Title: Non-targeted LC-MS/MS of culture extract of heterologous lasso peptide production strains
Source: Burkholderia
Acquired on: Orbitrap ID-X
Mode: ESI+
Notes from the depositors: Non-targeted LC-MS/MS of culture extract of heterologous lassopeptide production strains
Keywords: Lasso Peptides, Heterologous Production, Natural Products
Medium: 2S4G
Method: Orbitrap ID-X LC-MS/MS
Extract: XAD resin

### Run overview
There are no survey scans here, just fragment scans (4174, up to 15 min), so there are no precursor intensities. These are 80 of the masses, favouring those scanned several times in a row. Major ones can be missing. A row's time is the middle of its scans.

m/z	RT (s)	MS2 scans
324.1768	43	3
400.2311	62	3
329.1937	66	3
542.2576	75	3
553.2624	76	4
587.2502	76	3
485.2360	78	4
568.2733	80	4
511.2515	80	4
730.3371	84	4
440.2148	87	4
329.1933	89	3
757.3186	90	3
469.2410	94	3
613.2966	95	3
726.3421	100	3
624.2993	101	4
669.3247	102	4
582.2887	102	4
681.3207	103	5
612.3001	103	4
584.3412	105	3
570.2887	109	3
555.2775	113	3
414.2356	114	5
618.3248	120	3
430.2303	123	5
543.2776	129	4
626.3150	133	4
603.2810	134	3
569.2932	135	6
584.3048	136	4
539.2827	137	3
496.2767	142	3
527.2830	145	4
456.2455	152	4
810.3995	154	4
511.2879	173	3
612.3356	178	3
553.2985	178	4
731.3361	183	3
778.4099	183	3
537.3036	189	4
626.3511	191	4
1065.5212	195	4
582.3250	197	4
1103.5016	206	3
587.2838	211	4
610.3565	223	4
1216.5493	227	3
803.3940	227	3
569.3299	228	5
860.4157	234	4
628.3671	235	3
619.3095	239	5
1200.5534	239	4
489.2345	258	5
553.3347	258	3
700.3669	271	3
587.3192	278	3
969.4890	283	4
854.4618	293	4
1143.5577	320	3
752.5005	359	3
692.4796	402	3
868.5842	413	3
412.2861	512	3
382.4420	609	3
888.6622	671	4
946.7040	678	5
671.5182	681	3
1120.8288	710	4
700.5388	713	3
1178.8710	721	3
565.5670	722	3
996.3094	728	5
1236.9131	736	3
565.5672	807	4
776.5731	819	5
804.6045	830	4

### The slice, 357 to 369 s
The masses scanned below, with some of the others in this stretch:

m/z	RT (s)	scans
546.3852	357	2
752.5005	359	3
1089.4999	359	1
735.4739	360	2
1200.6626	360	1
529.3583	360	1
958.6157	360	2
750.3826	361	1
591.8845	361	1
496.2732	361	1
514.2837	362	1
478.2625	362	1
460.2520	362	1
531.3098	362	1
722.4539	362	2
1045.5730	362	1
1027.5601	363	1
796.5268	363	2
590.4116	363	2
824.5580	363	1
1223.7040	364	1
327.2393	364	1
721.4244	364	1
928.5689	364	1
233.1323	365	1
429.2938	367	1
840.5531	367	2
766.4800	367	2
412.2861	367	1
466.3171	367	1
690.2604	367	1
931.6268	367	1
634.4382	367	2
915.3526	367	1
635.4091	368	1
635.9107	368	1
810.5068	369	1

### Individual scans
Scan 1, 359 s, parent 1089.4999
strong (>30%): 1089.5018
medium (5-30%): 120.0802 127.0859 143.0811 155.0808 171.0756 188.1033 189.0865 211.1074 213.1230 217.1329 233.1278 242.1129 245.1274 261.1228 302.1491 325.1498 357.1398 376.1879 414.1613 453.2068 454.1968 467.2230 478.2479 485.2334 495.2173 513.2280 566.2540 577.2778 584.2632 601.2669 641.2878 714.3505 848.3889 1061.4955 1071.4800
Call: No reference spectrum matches. No confident formula. By mass alone: 143.0811 C6H11N2O2+, 120.0802 C8H10N+.

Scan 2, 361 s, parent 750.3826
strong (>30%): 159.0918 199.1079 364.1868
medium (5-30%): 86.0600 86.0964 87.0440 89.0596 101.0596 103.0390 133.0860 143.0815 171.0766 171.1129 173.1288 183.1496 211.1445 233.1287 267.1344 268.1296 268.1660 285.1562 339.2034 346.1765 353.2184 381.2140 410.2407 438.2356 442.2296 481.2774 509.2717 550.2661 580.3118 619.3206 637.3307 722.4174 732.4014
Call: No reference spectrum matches. No confident formula. By mass alone: 173.1288 C8H17N2O2+, 171.1129 C8H15N2O2+, 171.0766 C7H11N2O3+, 159.0918 C10H11N2+, 143.0815 C6H11N2O2+, 133.0860 C6H13O3+, 103.0390 C4H7O3+, 101.0596 C5H9O2+, 89.0596 C4H9O2+, 87.0440 C4H7O2+, 86.0964 C5H12N+, 86.0600 C4H8NO+.

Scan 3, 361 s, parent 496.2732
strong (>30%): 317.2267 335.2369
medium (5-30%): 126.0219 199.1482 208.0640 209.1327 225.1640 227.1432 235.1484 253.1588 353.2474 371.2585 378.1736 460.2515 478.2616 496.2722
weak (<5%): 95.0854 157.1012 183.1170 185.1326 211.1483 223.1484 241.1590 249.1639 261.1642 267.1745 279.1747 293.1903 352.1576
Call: The ion is C26H42NO6S+. Estimated probability 1.00. Likely class: Steroids and steroid derivatives.
Peak formulas, by exact mass: 126.0219 C2H8NO3S+; 157.1012 C12H13+; 199.1482 C15H19+; 208.0640 C7H14NO4S+; 209.1327 C16H17+; 211.1483 C16H19+; 223.1484 C17H19+; 225.1640 C17H21+; 227.1432 C16H19O+; 235.1484 C18H19+; 253.1588 C18H21O+; 317.2267 C24H29+; 335.2369 C24H31O+; 352.1576 C18H26NO4S+; 353.2474 C24H33O2+; 371.2585 C24H35O3+; 378.1736 C20H28NO4S+; 460.2515 C26H38NO4S+ (2 H2O lost); 478.2616 C26H40NO5S+ (H2O lost); 496.2722 C26H42NO6S+ (precursor)

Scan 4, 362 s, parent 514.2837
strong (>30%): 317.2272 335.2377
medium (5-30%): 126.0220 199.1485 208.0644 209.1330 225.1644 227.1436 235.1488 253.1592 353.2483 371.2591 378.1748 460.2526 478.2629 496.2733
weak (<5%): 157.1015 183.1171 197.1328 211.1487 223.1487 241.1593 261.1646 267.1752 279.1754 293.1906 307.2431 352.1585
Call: The ion is C26H44NO7S+. Estimated probability 1.00. Likely class: Steroids and steroid derivatives.
Peak formulas, by exact mass: 126.0220 C2H8NO3S+; 199.1485 C15H19+; 208.0644 C7H14NO4S+; 209.1330 C16H17+; 223.1487 C17H19+; 225.1644 C17H21+; 227.1436 C16H19O+; 235.1488 C18H19+; 253.1592 C18H21O+; 317.2272 C24H29+; 335.2377 C24H31O+; 352.1585 C18H26NO4S+; 353.2483 C24H33O2+; 371.2591 C24H35O3+; 460.2526 C26H38NO4S+ (3 H2O lost); 478.2629 C26H40NO5S+ (2 H2O lost); 496.2733 C26H42NO6S+ (H2O lost)

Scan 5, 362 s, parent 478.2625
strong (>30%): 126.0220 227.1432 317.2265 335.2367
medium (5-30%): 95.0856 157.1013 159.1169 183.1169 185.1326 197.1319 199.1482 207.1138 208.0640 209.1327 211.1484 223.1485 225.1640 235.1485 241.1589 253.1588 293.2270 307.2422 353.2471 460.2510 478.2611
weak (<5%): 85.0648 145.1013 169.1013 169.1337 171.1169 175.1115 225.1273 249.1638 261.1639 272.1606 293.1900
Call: The ion is C26H40NO5S+. Estimated probability 1.00.
Peak formulas, by exact mass: 95.0856 C7H11+; 126.0220 C2H8NO3S+; 145.1013 C11H13+; 157.1013 C12H13+; 159.1169 C12H15+; 169.1013 C13H13+; 175.1115 C12H15O+; 183.1169 C14H15+; 185.1326 C14H17+; 197.1319 C15H17+; 199.1482 C15H19+; 208.0640 C7H14NO4S+; 209.1327 C16H17+; 211.1484 C16H19+; 223.1485 C17H19+; 225.1273 C16H17O+; 225.1640 C17H21+; 227.1432 C16H19O+; 235.1485 C18H19+; 241.1589 C17H21O+; 253.1588 C18H21O+; 261.1639 C20H21+; 293.1900 C21H25O+; 293.2270 C22H29+; 307.2422 C23H31+; 317.2265 C24H29+; 335.2367 C24H31O+; 353.2471 C24H33O2+; 460.2510 C26H38NO4S+ (H2O lost); 478.2611 C26H40NO5S+ (precursor)

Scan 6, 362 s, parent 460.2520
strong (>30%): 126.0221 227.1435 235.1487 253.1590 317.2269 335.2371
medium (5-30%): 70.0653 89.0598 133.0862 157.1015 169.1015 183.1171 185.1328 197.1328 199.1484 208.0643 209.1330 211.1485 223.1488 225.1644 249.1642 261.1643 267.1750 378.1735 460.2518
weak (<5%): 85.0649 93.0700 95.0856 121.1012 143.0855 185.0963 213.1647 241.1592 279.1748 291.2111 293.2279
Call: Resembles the [M+H-2H2O]+ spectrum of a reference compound (CC(CCC(=O)NCCS(=O)(=O)O)C1CCC2C3C(O)CC4CC(=O)CCC4(C)C3CC(O)C12C, m/z 478.2622); the precursor differs by -H2O. Ion formula C26H38NO4S+. The formula is firmer than the structure.
Peak formulas, by exact mass: 126.0221 C2H8NO3S+; 143.0855 C11H11+; 157.1015 C12H13+; 169.1015 C13H13+; 183.1171 C14H15+; 185.0963 C13H13O+; 185.1328 C14H17+; 197.1328 C15H17+; 199.1484 C15H19+; 208.0643 C7H14NO4S+; 209.1330 C16H17+; 211.1485 C16H19+; 223.1488 C17H19+; 225.1644 C17H21+; 227.1435 C16H19O+; 235.1487 C18H19+; 241.1592 C17H21O+; 249.1642 C19H21+; 253.1590 C18H21O+; 261.1643 C20H21+; 267.1750 C19H23O+; 279.1748 C20H23O+; 317.2269 C24H29+; 335.2371 C24H31O+; 460.2518 C26H38NO4S+ (precursor)

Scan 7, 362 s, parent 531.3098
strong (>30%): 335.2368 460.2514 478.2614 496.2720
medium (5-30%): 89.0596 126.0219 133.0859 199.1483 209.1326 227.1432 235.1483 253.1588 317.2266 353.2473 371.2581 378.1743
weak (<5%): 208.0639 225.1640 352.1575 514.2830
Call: C26H47N2O7S+; most likely C26H43NO7S as [M+NH4]+. No structure assigned. Estimated probability 0.97.
Peak formulas, by exact mass: 126.0219 C2H8NO3S+; 199.1483 C15H19+; 208.0639 C7H14NO4S+; 227.1432 C16H19O+; 371.2581 C24H35O3+; 460.2514 C26H38NO4S+; 478.2614 C26H40NO5S+ (2 H2O + NH3 lost); 496.2720 C26H42NO6S+ (H2O + NH3 lost); 514.2830 C26H44NO7S+ (NH3 lost)
Chance of each structure for C26H43NO7S [M+NH4]+: 7-oxo-taurodeoxycholate, CC(CCC(=O)NCCS(=O)(=O)O)C1CCC2C3C(=O)CC4CC(O)CCC4(C)C3CC(O)C12C, p=44%; not listed, p=56%

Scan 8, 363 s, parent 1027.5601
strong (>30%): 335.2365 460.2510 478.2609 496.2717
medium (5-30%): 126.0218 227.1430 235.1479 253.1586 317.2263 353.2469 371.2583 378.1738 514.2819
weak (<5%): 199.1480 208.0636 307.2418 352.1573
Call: Elutes with scan 7, and the two masses fit one molecule, C26H43NO7S, as [M+NH4]+ there and [2M+H]+ here. So this ion is probably C52H87N2O14S2+.
Peak formulas, by exact mass: 126.0218 C2H8NO3S+; 227.1430 C16H19O+; 371.2583 C24H35O3+; 378.1738 C20H28NO4S+; 460.2510 C26H38NO4S+

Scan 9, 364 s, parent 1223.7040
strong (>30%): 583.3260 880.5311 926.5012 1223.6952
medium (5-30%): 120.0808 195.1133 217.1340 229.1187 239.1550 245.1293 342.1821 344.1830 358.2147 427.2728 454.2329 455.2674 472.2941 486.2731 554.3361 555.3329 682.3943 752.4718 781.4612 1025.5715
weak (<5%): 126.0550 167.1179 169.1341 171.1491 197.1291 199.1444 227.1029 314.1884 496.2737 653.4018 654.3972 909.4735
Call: Tentative composition C60H95N12O15+. Estimated probability 0.59.
Peak formulas, by exact mass: 120.0808 C8H10N+; 169.1341 C9H17N2O+; 171.1491 C9H19N2O+; 195.1133 C10H15N2O2+; 197.1291 C10H17N2O2+; 199.1444 C10H19N2O2+; 217.1340 C13H17N2O+; 227.1029 C10H15N2O4+; 229.1187 C10H17N2O4+; 239.1550 C16H19N2+; 245.1293 C14H17N2O2+; 342.1821 C19H24N3O3+; 358.2147 C9H28N9O6+; 1223.6952 C60H95N12O15+ (precursor)

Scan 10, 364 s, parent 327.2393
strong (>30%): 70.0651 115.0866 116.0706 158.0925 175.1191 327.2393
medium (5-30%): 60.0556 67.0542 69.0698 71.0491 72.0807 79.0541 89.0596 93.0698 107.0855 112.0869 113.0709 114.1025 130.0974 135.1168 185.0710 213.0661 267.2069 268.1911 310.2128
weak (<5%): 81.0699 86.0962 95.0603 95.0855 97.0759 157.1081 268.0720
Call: C16H31N4O3+; most likely C16H30N4O3 as [M+H]+. No structure assigned. Estimated probability 0.94. Likely class: Carboxylic acids and derivatives.
Peak formulas, by exact mass: 67.0542 C5H7+; 69.0698 C5H9+; 70.0651 C4H8N+; 71.0491 C4H7O+; 72.0807 C4H10N+; 79.0541 C6H7+; 81.0699 C6H9+; 93.0698 C7H9+; 97.0759 C5H9N2+; 107.0855 C8H11+; 112.0869 C5H10N3+; 113.0709 C5H9N2O+; 114.1025 C5H12N3+; 115.0866 C5H11N2O+; 116.0706 C5H10NO2+; 130.0974 C5H12N3O+; 135.1168 C10H15+; 157.1081 C6H13N4O+; 158.0925 C6H12N3O2+; 175.1191 C6H15N4O2+; 267.2069 C15H27N2O2+ (CH4N2O lost); 268.1911 C15H26NO3+ (CH5N3 lost); 310.2128 C16H28N3O3+ (NH3 lost); 327.2393 C16H31N4O3+ (precursor)

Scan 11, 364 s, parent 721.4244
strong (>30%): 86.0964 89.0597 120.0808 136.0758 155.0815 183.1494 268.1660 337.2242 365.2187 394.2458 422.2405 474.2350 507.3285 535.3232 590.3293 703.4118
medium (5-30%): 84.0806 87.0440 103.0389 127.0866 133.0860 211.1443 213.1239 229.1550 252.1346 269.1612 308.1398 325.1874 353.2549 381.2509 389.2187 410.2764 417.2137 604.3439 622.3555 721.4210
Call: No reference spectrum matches. Ranked ion formulas (unconfirmed): C33H61N4O13+, score 0.10. Losses from the precursor: H2O to 703.4118. By mass alone: 136.0758 C8H10NO+, 133.0860 C6H13O3+, 120.0808 C8H10N+, 103.0389 C4H7O3+, 89.0597 C4H9O2+, 87.0440 C4H7O2+, 86.0964 C5H12N+, 84.0806 C5H10N+.

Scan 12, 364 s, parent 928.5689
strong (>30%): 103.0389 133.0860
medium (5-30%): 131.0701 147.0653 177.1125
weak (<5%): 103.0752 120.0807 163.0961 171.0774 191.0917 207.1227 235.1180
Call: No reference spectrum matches. No confident formula. By mass alone: 147.0653 C6H11O4+, 133.0860 C6H13O3+, 131.0701 C6H11O3+, 103.0389 C4H7O3+.

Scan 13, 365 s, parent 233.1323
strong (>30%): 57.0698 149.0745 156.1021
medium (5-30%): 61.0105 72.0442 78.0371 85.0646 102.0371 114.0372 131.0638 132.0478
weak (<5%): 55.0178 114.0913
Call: C10H21N2O2S+; most likely C10H20N2O2S as [M+H]+. No structure assigned. Estimated probability 0.98. Likely class: Carboxylic acids and derivatives.
Peak formulas, by exact mass: 57.0698 C4H9+; 61.0105 C2H5S+; 72.0442 C3H6NO+; 78.0371 C2H8NS+; 85.0646 C5H9O+; 102.0371 C4H8NS+; 114.0372 C5H8NS+; 131.0638 C5H11N2S+; 132.0478 C5H10NOS+; 149.0745 C5H13N2OS+ (C5H8O lost); 156.1021 C8H14NO2+ (C2H7NS lost)
Chance of each structure for C10H20N2O2S [M+H]+: CCC(C)C(=O)NCCC(=O)NCCS (in silico), p=15%; not listed, p=85%

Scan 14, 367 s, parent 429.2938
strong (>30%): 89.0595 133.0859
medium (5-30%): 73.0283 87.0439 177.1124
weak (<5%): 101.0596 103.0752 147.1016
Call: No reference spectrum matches. No confident formula. By mass alone: 133.0859 C6H13O3+, 89.0595 C4H9O2+, 87.0439 C4H7O2+, 73.0283 C3H5O2+.

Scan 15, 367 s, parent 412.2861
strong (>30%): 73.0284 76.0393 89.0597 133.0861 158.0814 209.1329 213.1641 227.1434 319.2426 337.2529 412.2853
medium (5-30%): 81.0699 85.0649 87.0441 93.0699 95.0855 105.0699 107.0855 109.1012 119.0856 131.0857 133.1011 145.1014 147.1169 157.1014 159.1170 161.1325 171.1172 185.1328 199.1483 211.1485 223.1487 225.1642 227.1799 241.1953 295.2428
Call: C26H38NO3+; most likely C26H41NO5 as [M+H-2H2O]+. No structure assigned. Estimated probability 0.88. Likely class: Steroids and steroid derivatives.
Peak formulas, by exact mass: 73.0284 C3H5O2+; 76.0393 C2H6NO2+; 81.0699 C6H9+; 85.0649 C5H9O+; 87.0441 C4H7O2+; 93.0699 C7H9+; 95.0855 C7H11+; 105.0699 C8H9+; 107.0855 C8H11+; 109.1012 C8H13+; 119.0856 C9H11+; 131.0857 C10H11+; 133.1011 C10H13+; 145.1014 C11H13+; 147.1169 C11H15+; 157.1014 C12H13+; 158.0814 C7H12NO3+; 159.1170 C12H15+; 161.1325 C12H17+; 171.1172 C13H15+; 185.1328 C14H17+; 199.1483 C15H19+; 209.1329 C16H17+; 211.1485 C16H19+; 213.1641 C16H21+; 223.1487 C17H19+; 225.1642 C17H21+; 227.1434 C16H19O+; 227.1799 C17H23+; 241.1953 C18H25+; 295.2428 C22H31+; 319.2426 C24H31+ (C2H7NO3 lost); 337.2529 C24H33O+ (C2H5NO2 lost); 412.2853 C26H38NO3+ (precursor)

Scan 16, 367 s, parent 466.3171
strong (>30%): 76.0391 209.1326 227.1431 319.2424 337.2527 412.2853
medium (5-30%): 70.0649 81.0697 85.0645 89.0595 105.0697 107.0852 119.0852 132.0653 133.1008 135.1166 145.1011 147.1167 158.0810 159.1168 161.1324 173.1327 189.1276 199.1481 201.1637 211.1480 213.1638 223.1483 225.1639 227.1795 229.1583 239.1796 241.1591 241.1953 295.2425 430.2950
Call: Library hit: glycocholic acid; C26H43NO6; [M+H]+; CC(CCC(O)=NCC(=O)O)C1CCC2C3C(O)CC4CC(O)CCC4(C)C3CC(O)C12C. Regioisomers cannot be ruled out by MS2.
Peak formulas, by exact mass: 76.0391 C2H6NO2+; 81.0697 C6H9+; 85.0645 C5H9O+; 105.0697 C8H9+; 107.0852 C8H11+; 119.0852 C9H11+; 133.1008 C10H13+; 135.1166 C10H15+; 145.1011 C11H13+; 147.1167 C11H15+; 158.0810 C7H12NO3+ (*C(C)CCC(O)=NCC(=O)O); 159.1168 C12H15+; 161.1324 C12H17+; 173.1327 C13H17+; 189.1276 C13H17O+; 199.1481 C15H19+; 201.1637 C15H21+; 209.1326 C16H17+; 211.1480 C16H19+; 213.1638 C16H21+; 223.1483 C17H19+; 225.1639 C17H21+; 227.1431 C16H19O+; 227.1795 C17H23+; 241.1591 C17H21O+; 241.1953 C18H25+; 319.2424 C24H31+; 337.2527 C24H33O+; 412.2853 C26H38NO3+ (3 H2O lost); 430.2950 C26H40NO4+ (2 H2O lost)

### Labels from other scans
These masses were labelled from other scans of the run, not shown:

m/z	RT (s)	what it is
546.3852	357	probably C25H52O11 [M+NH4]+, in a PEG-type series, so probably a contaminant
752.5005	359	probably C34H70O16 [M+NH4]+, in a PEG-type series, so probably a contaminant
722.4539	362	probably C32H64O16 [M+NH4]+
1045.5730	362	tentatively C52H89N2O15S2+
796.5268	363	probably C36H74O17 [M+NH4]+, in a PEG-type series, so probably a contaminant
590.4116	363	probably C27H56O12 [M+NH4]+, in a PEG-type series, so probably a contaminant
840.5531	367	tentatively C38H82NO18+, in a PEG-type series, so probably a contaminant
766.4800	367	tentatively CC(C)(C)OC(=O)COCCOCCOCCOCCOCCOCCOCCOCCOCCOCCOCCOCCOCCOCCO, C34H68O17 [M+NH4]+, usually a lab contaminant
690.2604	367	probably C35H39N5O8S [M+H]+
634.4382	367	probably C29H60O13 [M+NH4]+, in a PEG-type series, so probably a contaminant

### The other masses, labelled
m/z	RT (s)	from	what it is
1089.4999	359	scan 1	not assigned
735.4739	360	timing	probably [M+H]+ of the molecule that gives 752.5005 (C34H70O16), in a PEG-type series, so probably a contaminant
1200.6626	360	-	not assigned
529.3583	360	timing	probably [M+H]+ of the molecule that gives 546.3852 (C25H52O11), in a PEG-type series, so probably a contaminant
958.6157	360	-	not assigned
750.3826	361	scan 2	not assigned
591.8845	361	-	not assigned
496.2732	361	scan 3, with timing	probably [M+H-H2O]+ of the molecule that gives 531.3098 (C26H43NO7S)
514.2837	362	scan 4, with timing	probably [M+H]+ of the molecule that gives 531.3098 (C26H43NO7S)
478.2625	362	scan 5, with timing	probably [M+H-2H2O]+ of the molecule that gives 531.3098 (C26H43NO7S)
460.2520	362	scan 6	C26H38NO4S+
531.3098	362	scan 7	probably C26H43NO7S [M+NH4]+
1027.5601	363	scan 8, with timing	probably [2M+H]+ of the molecule that gives 531.3098 (C26H43NO7S)
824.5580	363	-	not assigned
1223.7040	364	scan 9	tentatively C60H95N12O15+
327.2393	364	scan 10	probably C16H30N4O3 [M+H]+
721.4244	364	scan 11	not assigned
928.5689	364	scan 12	not assigned
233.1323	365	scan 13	probably C10H20N2O2S [M+H]+
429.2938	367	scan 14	not assigned
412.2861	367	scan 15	probably C26H41NO5 [M+H-2H2O]+
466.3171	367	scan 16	putatively glycocholic acid, C26H43NO6 [M+H]+
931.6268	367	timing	probably [2M+H]+ of the molecule that gives 466.3171 (putatively glycocholic acid)
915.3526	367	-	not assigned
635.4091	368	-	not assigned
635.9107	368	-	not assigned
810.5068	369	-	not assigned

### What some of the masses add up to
- At 357 s, 2 masses probably come from one molecule, C25H52O11, in a PEG-type series, so probably a contaminant: 546.3852 [M+NH4]+ and 529.3583 [M+H]+.
- At 359 s, 2 masses probably come from one molecule, C34H70O16, in a PEG-type series, so probably a contaminant: 752.5005 [M+NH4]+ and 735.4739 [M+H]+.
- At 362 s, 5 masses probably come from one molecule, C26H43NO7S: 531.3098 [M+NH4]+, 514.2837 [M+H]+, 496.2732 [M+H-H2O]+, 478.2625 [M+H-2H2O]+ and 1027.5601 [2M+H]+.
- At 367 s, 2 masses probably come from one molecule, putatively glycocholic acid (C26H43NO6): 466.3171 [M+H]+ and 931.6268 [2M+H]+.